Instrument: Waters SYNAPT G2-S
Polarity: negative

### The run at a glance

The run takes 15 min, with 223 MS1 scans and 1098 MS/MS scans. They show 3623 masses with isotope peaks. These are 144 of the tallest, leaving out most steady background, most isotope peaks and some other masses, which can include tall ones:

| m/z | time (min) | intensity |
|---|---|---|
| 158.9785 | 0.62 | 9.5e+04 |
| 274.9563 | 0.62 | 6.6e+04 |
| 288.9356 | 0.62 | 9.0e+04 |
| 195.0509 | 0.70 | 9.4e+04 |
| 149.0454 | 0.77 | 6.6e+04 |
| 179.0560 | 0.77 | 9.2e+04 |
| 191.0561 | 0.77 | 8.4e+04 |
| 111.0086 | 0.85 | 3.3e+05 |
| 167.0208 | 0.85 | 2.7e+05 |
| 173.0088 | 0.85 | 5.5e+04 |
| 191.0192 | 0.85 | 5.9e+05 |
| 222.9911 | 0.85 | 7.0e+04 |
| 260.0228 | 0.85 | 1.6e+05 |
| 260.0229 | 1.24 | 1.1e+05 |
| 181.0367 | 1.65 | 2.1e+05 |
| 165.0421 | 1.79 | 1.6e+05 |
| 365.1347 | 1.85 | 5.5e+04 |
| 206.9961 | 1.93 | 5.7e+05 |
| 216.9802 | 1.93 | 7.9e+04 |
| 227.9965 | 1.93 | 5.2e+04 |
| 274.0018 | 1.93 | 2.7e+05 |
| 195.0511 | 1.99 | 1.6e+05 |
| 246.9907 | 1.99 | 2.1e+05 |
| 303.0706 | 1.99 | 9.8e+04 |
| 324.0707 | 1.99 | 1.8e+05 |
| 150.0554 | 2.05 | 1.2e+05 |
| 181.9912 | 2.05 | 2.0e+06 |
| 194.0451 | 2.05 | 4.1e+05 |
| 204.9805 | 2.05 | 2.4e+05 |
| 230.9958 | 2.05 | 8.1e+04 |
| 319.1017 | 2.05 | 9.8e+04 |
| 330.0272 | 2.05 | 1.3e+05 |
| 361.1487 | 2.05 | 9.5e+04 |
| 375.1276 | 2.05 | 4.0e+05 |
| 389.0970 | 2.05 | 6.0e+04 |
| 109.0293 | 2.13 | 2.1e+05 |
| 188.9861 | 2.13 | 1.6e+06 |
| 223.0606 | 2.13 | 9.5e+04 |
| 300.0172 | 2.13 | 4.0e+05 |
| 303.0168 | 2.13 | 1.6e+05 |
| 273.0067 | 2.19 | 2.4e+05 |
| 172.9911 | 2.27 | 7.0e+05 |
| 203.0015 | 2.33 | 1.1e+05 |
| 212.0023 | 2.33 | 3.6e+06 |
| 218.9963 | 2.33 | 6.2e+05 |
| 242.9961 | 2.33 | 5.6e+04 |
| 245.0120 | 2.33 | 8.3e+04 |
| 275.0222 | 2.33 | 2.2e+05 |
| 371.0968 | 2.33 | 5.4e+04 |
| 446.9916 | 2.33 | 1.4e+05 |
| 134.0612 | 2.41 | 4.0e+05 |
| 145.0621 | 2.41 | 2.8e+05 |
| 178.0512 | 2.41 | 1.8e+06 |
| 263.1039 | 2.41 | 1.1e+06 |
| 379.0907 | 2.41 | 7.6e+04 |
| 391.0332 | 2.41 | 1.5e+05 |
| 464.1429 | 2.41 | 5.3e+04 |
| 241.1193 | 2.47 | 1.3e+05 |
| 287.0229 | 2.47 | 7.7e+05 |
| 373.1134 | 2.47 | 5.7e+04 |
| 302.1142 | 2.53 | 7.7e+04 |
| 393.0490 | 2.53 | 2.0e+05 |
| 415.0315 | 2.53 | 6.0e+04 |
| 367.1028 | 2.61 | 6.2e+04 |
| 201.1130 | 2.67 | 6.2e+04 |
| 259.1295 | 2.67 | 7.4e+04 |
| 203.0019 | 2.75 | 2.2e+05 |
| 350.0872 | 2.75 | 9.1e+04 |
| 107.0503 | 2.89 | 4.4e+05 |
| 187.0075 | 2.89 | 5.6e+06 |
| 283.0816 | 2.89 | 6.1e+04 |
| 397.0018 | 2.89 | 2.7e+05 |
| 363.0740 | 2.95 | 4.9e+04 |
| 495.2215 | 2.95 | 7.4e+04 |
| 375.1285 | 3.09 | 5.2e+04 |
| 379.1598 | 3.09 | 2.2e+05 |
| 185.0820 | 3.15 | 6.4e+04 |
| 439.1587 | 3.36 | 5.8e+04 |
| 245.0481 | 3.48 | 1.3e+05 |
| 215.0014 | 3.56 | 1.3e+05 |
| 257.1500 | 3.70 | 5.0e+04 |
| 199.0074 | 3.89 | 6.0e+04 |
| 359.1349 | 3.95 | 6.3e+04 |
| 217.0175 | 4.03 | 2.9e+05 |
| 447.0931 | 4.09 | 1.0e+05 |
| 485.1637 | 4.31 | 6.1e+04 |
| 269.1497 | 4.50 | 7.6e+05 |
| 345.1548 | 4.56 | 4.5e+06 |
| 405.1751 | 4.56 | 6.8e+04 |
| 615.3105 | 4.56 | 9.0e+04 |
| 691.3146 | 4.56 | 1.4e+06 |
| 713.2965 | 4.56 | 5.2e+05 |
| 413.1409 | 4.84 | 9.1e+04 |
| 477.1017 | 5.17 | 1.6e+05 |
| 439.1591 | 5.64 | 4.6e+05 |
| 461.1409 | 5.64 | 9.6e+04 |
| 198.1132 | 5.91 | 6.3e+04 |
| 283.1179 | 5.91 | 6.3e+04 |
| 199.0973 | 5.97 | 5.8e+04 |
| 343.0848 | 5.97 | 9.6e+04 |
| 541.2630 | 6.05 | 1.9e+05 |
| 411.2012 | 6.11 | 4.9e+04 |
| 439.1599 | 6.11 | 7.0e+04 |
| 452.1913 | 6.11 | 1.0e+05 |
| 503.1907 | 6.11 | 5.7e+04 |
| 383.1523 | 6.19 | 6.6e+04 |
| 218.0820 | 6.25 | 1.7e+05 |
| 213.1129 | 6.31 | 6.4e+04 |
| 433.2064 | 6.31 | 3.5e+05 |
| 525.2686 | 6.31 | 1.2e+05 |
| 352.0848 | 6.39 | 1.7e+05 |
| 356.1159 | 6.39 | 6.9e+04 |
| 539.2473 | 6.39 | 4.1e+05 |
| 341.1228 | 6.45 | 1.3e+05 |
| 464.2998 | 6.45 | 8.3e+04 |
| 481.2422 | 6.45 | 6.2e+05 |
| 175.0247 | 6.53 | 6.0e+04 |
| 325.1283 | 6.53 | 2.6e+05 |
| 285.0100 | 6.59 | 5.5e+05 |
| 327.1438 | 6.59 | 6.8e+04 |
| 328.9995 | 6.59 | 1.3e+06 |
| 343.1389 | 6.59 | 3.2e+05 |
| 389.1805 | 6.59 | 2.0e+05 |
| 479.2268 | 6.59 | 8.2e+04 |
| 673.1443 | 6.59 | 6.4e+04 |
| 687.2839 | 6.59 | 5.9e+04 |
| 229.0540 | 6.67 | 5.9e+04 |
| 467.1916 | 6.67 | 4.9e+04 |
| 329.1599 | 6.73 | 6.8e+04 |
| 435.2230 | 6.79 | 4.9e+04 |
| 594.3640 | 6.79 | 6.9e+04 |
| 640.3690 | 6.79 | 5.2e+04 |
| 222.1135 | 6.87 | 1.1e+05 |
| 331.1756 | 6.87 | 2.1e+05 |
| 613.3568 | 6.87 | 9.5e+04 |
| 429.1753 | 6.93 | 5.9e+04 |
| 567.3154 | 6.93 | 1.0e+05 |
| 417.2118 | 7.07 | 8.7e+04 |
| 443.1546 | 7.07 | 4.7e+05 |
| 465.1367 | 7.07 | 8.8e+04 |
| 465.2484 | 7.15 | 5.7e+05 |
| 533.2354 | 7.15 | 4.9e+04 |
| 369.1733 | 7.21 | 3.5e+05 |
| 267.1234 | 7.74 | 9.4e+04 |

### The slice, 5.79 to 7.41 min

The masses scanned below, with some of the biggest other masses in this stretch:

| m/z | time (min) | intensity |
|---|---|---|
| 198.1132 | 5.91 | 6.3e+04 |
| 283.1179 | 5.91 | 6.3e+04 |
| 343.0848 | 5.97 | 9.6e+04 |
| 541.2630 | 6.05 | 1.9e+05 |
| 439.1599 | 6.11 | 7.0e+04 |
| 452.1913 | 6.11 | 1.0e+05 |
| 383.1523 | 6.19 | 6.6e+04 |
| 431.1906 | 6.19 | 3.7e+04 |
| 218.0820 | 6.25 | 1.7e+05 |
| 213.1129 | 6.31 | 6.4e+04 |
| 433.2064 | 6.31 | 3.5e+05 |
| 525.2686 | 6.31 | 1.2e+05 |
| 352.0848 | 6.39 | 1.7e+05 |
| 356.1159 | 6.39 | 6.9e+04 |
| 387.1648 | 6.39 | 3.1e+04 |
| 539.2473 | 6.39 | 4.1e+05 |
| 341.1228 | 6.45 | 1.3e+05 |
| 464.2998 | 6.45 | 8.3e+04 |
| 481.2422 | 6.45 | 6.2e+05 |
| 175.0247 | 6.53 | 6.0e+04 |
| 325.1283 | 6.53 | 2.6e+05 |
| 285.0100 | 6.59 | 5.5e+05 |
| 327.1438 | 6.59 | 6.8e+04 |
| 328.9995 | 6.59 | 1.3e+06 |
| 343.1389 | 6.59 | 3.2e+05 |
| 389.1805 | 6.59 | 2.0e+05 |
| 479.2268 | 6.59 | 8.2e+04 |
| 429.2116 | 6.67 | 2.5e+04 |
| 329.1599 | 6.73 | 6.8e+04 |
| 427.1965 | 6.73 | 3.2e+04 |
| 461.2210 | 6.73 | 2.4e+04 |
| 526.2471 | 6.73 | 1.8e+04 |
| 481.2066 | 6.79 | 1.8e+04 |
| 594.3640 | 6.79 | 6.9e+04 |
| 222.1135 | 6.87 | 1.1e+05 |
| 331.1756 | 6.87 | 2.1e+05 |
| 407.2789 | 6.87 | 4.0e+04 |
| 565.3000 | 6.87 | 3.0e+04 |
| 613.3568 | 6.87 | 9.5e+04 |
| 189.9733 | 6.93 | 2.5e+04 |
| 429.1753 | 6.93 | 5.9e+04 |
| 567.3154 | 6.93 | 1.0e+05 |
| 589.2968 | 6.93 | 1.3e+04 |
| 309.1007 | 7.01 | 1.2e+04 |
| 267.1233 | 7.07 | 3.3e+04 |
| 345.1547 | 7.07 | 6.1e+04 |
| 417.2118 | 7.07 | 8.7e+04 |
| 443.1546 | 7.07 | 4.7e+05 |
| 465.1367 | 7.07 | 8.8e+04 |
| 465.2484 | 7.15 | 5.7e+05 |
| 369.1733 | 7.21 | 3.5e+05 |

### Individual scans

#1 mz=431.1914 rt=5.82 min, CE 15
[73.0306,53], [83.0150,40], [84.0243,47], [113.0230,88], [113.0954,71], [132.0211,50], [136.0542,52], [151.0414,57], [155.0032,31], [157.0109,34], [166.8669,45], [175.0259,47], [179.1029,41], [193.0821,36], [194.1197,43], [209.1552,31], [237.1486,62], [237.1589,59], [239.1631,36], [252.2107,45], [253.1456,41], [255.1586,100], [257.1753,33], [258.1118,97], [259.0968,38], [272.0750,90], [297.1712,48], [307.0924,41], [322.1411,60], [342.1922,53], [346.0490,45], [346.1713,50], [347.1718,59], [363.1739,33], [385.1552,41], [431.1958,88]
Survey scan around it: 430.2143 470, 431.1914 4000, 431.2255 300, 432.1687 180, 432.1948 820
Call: Ion formula probably C20H31O10-. A better scan would help confirm this. Estimated probability 0.71.
Peak assignments: m/z 73.0306 C3H5O2-; m/z 83.0150 C4H3O2-; m/z 151.0414 C8H7O3-; m/z 175.0259 C6H7O6-; m/z 209.1552 C13H21O2-; m/z 237.1486 C14H21O3-; m/z 253.1456 C14H21O4-; m/z 255.1586 C14H23O4-; m/z 257.1753 C14H25O4-; m/z 297.1712 C16H25O5-; m/z 347.1718 C16H27O8-; m/z 431.1958 precursor

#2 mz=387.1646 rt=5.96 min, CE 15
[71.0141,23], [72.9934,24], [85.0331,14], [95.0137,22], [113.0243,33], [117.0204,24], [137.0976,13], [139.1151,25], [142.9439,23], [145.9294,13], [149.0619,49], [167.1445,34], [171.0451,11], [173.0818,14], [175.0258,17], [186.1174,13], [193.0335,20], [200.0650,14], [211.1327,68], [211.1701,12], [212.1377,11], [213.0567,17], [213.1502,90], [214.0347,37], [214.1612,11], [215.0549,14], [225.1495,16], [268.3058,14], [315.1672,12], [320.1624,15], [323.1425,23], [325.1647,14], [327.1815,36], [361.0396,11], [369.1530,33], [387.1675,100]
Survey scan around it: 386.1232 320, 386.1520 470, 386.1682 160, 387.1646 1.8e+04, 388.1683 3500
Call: Ion formula probably C18H27O9-. Estimated probability 0.81.
Peak assignments: m/z 71.0141 C3H3O2-; m/z 72.9934 C2HO3-; m/z 95.0137 C5H3O2-; m/z 113.0243 C5H5O3-; m/z 117.0204 C4H5O4-; m/z 137.0976 C9H13O-; m/z 149.0619 C9H9O2-; m/z 167.1445 C11H19O-; m/z 171.0451 C11H7O2-; m/z 173.0818 C8H13O4-; m/z 175.0258 C6H7O6-; m/z 211.1327 C12H19O3-; m/z 211.1701 C13H23O2-; m/z 213.1502 C12H21O3-; m/z 215.0549 C9H11O6-; m/z 225.1495 C13H21O3-; m/z 325.1647 C17H25O6-; m/z 369.1530 C18H25O8-; m/z 387.1675 precursor

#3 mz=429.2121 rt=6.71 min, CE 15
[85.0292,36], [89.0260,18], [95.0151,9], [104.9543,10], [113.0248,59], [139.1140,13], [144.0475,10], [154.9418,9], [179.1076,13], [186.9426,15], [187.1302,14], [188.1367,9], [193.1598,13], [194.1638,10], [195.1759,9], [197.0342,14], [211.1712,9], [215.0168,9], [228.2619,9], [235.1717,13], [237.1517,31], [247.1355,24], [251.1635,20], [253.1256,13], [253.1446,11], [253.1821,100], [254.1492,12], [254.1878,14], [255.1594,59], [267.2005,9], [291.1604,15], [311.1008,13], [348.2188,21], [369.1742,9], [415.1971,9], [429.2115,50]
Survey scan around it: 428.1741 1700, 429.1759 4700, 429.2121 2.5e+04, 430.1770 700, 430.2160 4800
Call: Ion formula probably C21H33O9-. Estimated probability 0.54.
Peak assignments: m/z 85.0292 C4H5O2-; m/z 95.0151 C5H3O2-; m/z 113.0248 C5H5O3-; m/z 139.1140 C9H15O-; m/z 179.1076 C11H15O2-; m/z 193.1598 C13H21O-; m/z 195.1759 C13H23O-; m/z 211.1712 C13H23O2-; m/z 235.1717 C15H23O2-; m/z 237.1517 C14H21O3-; m/z 247.1355 C15H19O3-; m/z 251.1635 C15H23O3-; m/z 253.1446 C14H21O4-; m/z 253.1821 C15H25O3-; m/z 255.1594 C14H23O4-; m/z 291.1604 C17H23O4-; m/z 415.1971 C20H31O9-; m/z 429.2115 precursor

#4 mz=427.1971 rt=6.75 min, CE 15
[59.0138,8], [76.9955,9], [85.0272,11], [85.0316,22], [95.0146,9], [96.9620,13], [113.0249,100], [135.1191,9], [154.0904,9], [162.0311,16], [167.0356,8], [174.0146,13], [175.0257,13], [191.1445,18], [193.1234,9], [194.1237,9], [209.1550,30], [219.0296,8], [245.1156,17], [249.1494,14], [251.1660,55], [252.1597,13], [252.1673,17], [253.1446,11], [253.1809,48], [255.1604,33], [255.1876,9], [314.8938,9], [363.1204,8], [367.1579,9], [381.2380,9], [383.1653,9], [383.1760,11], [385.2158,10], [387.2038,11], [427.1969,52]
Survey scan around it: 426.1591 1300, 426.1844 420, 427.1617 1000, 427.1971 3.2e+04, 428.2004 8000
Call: Ion formula probably C21H31O9-. Estimated probability 0.53.
Peak assignments: m/z 59.0138 C2H3O2-; m/z 95.0146 C5H3O2-; m/z 113.0249 C5H5O3-; m/z 135.1191 C10H15-; m/z 167.0356 C8H7O4-; m/z 175.0257 C6H7O6-; m/z 191.1445 C13H19O-; m/z 193.1234 C12H17O2-; m/z 209.1550 C13H21O2-; m/z 219.0296 C11H7O5-; m/z 249.1494 C15H21O3-; m/z 251.1660 C15H23O3-; m/z 253.1446 C14H21O4-; m/z 253.1809 C15H25O3-; m/z 255.1604 C14H23O4-; m/z 427.1969 precursor

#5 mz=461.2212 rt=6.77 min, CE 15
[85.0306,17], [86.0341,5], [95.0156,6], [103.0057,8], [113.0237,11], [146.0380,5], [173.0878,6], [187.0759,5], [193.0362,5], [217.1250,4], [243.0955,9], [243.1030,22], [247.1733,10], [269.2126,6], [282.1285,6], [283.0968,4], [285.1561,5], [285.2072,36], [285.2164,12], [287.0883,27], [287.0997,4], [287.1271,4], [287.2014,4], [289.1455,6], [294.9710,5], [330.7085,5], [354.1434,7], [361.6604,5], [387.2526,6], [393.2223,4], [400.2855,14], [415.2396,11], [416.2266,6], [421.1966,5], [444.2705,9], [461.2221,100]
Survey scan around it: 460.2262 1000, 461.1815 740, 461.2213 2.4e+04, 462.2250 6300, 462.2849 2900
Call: Ion formula probably C25H33O8-. A better scan would help confirm this.

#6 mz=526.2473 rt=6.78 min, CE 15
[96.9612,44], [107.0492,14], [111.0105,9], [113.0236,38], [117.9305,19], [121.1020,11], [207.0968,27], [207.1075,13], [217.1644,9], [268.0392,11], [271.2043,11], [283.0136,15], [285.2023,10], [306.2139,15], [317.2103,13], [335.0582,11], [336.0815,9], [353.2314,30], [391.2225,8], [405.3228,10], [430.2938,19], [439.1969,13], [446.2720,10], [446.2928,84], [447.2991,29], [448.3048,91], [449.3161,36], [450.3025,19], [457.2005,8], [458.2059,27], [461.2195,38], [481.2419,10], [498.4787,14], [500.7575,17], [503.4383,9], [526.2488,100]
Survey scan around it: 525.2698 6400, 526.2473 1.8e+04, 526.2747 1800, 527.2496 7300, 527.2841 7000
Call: Neutral losses: SO3 to 446.2928. Formula candidates: C26H42NO6P2-, score 0.29.

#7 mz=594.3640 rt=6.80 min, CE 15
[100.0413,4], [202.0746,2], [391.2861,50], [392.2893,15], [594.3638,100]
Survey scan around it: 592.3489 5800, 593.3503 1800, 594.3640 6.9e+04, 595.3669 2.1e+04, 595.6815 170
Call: [M-H]- of C32H53NO9; a weak lead is CC(=O)NC1C(OC2CC3C4CCC(C(C)CCC(=O)O)C4(C)CCC3C3(C)CCC(O)CC23)OC(CO)C(O)C1O or something close to it. This ion alone may not settle the call. Estimated probability 0.51.
Peak assignments: m/z 100.0413 C4H6NO2-; m/z 391.2861 C24H39O4-; m/z 594.3638 precursor

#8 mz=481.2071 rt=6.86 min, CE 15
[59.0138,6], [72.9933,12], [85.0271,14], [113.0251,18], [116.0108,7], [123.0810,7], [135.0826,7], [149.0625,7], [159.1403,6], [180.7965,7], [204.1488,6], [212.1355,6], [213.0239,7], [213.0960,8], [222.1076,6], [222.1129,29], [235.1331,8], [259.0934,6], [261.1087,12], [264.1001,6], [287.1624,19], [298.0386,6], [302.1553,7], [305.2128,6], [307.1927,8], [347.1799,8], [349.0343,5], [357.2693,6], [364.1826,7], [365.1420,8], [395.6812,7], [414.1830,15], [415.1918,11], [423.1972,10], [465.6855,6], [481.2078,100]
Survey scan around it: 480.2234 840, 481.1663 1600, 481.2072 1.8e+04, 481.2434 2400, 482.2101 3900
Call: Ion formula probably C24H33O10-. A better scan would help confirm this.

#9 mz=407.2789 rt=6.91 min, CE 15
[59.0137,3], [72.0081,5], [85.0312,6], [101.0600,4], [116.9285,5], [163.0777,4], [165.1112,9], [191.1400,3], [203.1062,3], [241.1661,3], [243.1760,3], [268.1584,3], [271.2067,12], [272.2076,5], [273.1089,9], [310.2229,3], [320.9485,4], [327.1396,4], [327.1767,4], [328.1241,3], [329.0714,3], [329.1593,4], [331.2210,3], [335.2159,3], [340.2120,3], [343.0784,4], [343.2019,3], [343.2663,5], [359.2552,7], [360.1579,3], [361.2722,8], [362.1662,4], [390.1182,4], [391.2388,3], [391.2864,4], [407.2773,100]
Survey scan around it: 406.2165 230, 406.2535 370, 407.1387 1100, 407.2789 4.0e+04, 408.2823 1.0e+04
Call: Ion formula probably C24H39O5-.

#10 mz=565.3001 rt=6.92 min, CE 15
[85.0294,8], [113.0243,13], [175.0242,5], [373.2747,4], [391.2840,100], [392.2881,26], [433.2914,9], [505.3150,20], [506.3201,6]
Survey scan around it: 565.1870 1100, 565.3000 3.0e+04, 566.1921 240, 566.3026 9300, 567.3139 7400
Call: C30H45O10-; most likely C30H46O10 as [M-H]-. No structure assigned. A better scan would help confirm this. Estimated probability 0.81.
Peak assignments: m/z 85.0294 C4H5O2-; m/z 113.0243 C5H5O3-; m/z 175.0242 C6H7O6-; m/z 373.2747 C24H37O3-; m/z 391.2840 C24H39O4-

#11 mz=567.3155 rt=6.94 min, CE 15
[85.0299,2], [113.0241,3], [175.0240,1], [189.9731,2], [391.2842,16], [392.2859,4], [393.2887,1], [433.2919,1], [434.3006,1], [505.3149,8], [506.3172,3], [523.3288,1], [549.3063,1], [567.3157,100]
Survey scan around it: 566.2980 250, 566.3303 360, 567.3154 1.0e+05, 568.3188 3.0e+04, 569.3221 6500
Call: [M-H]- of C30H48O10; a weak lead is deoxycholic acid 3-glucuronide, CC(CCC(=O)O)C1CCC2C3CCC4CC(OC5OC(C(=O)O)C(O)C(O)C5O)CCC4(C)C3CC(O)C12C or something close to it. Estimated probability 0.62.
Chance of each structure for C30H48O10 [M-H]-: deoxycholic acid 3-glucuronide, CC(CCC(=O)O)C1CCC2C3CCC4CC(OC5OC(C(=O)O)C(O)C(O)C5O)CCC4(C)C3CC(O)C12C 49%; hyodeoxycholate 6-O-(beta-glucuronate), CC(CCC(=O)O)C1CCC2C3CC(OC4OC(C(=O)O)C(O)C(O)C4O)C4CC(O)CCC4(C)C3CCC12C 6%; not listed 45%
Peak assignments: m/z 85.0299 C4H5O2-; m/z 113.0241 C5H5O3-; m/z 175.0240 C6H7O6-; m/z 391.2842 C24H39O4-; m/z 505.3149 C29H45O7-; m/z 523.3288 C29H47O8-; m/z 549.3063 C30H45O9-; m/z 567.3157 precursor

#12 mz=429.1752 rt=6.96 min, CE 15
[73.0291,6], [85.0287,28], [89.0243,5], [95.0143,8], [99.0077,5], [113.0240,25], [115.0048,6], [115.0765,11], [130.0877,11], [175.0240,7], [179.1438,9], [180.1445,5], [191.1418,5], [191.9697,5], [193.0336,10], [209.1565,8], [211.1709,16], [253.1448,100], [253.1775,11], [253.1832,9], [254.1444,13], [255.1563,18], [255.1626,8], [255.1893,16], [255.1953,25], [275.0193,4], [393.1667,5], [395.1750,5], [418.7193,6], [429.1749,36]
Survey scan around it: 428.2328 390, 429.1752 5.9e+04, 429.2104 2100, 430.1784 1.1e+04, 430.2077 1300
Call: Ion formula probably C20H29O10-. Estimated probability 0.56.
Peak assignments: m/z 73.0291 C3H5O2-; m/z 85.0287 C4H5O2-; m/z 89.0243 C3H5O3-; m/z 95.0143 C5H3O2-; m/z 99.0077 C4H3O3-; m/z 113.0240 C5H5O3-; m/z 115.0048 C4H3O4-; m/z 115.0765 C6H11O2-; m/z 175.0240 C6H7O6-; m/z 179.1438 C12H19O-; m/z 209.1565 C13H21O2-; m/z 211.1709 C13H23O2-; m/z 253.1448 C14H21O4-; m/z 253.1832 C15H25O3-; m/z 255.1626 C14H23O4-; m/z 429.1749 precursor

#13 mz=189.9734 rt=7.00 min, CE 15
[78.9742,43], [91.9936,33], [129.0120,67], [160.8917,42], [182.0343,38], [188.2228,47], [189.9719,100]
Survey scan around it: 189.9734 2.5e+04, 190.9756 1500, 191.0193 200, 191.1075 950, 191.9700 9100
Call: The ion is C6H5ClNO2S-. A better scan would help confirm this.

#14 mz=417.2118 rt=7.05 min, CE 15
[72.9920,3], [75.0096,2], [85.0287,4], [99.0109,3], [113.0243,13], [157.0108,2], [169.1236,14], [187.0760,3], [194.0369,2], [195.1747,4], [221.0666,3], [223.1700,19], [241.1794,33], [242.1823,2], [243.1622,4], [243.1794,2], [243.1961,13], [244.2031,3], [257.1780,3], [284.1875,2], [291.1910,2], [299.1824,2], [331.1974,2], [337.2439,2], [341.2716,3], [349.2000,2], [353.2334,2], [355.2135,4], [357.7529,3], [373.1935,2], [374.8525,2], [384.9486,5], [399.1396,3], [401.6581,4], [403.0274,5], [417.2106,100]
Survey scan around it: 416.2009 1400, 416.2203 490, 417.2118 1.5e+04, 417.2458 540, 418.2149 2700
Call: Ion formula probably C20H33O9-. Estimated probability 0.72.
Peak assignments: m/z 72.9920 C2HO3-; m/z 75.0096 C2H3O3-; m/z 85.0287 C4H5O2-; m/z 113.0243 C5H5O3-; m/z 169.1236 C10H17O2-; m/z 187.0760 C12H11O2-; m/z 195.1747 C13H23O-; m/z 221.0666 C8H13O7-; m/z 223.1700 C14H23O2-; m/z 241.1794 C14H25O3-; m/z 243.1622 C13H23O4-; m/z 243.1961 C14H27O3-; m/z 257.1780 C14H25O4-; m/z 355.2135 C19H31O6-; m/z 417.2106 precursor

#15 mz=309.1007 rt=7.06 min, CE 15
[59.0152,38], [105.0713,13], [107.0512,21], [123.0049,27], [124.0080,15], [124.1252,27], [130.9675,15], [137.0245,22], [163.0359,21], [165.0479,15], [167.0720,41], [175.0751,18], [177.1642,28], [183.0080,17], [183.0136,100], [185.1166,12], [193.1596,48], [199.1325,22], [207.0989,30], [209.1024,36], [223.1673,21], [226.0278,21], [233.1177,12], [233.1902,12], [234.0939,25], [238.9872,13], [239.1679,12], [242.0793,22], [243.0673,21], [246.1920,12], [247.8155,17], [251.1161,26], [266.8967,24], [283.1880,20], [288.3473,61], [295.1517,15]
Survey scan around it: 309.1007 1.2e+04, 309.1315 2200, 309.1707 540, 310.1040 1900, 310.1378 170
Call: The ion is C12H21O7S-. A better scan would help confirm this. Much of the strong signal is not assigned to this ion.

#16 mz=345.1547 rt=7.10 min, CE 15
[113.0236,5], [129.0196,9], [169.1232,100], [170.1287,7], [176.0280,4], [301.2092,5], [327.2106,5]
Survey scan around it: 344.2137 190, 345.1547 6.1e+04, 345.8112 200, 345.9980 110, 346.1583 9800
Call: C16H25O8-; most likely C16H26O8 as [M-H]-. No structure assigned. Estimated probability 0.70.
Peak assignments: m/z 113.0236 C5H5O3-; m/z 129.0196 C5H5O4-; m/z 169.1232 C10H17O2-

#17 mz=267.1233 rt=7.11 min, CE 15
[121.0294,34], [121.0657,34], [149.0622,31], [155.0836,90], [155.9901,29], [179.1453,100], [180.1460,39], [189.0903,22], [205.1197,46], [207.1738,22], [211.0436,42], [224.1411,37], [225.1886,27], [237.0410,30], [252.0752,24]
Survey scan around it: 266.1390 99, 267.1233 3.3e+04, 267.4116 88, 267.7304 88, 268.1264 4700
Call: Ion formula probably C14H19O5-.

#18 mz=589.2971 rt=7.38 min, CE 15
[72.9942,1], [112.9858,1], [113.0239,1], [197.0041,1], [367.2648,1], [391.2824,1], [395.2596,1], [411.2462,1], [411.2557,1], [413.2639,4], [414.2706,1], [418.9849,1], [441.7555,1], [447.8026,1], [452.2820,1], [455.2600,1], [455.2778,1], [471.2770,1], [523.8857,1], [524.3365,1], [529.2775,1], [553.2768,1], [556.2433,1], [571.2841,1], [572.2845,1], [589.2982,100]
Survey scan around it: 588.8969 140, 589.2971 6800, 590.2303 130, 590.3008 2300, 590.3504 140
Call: This mass peaks at the same time as that of scan 11, and together they fit one molecule, C30H48O10, as [M-H]- there and [M+Na-2H]- here. So this ion is probably C30H46NaO10-.

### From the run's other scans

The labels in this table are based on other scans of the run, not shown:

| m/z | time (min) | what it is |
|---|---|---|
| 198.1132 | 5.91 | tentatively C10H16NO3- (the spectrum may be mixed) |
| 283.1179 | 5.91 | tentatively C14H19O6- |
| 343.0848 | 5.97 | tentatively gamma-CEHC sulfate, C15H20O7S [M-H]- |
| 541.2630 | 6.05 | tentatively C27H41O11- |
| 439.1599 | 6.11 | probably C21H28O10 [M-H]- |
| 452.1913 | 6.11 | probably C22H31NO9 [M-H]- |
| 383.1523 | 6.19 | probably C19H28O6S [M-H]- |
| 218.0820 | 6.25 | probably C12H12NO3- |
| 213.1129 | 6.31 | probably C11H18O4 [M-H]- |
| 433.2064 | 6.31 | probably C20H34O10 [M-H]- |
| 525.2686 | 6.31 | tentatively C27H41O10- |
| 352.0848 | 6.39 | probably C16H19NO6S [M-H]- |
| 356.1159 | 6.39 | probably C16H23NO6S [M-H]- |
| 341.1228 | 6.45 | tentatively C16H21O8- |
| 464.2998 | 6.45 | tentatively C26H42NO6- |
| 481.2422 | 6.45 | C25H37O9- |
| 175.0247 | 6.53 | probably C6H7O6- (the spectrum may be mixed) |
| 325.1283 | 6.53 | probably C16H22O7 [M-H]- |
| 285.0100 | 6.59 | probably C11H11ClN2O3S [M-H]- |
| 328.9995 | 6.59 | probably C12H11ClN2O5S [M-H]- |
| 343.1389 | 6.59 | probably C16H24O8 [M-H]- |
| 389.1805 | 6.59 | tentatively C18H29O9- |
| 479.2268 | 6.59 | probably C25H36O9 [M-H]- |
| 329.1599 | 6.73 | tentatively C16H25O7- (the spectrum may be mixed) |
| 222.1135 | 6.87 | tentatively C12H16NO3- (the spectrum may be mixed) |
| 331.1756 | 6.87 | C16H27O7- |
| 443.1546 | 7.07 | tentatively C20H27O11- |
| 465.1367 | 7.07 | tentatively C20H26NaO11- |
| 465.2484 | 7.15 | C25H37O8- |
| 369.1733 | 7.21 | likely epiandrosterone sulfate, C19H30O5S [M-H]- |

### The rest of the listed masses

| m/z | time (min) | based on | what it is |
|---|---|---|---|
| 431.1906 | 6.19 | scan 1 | tentatively C20H31O10- |
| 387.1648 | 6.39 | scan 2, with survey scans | probably an isotope peak of 385.1676, and not the ion that its scan alone suggests |
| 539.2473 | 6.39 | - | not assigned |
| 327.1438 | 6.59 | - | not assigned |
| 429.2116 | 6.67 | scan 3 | tentatively C21H33O9- |
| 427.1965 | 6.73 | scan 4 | tentatively C21H31O9- |
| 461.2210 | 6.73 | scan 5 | tentatively C25H33O8- |
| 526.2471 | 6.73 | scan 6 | not assigned |
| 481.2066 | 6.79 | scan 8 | tentatively C24H33O10- |
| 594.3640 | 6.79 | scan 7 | tentatively CC(=O)NC1C(OC2CC3C4CCC(C(C)CCC(=O)O)C4(C)CCC3C3(C)CCC(O)CC23)OC(CO)C(O)C1O or an isomer, C32H53NO9 [M-H]- |
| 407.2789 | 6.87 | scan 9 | tentatively C24H39O5- |
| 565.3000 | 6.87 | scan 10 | probably C30H46O10 [M-H]- |
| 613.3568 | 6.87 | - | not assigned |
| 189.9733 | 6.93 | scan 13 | probably C6H5ClNO2S- |
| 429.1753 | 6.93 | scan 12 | tentatively C20H29O10- |
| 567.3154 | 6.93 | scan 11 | tentatively deoxycholic acid 3-glucuronide or an isomer, C30H48O10 [M-H]- |
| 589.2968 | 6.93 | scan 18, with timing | probably [M+Na-2H]- of the molecule that gives 567.3154 (tentatively deoxycholic acid 3-glucuronide or an isomer) |
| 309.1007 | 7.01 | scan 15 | probably C12H21O7S- (the spectrum may be mixed) |
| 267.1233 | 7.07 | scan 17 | tentatively C14H19O5- |
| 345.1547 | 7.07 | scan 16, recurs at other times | probably C16H26O8 [M-H]- (perhaps background, or a peak's tail) |
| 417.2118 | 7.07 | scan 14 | tentatively C20H33O9- |

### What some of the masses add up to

- At 6.93 min, 2 masses probably come from one molecule, tentatively deoxycholic acid 3-glucuronide or an isomer (C30H48O10): 567.3154 [M-H]- and 589.2968 [M+Na-2H]-.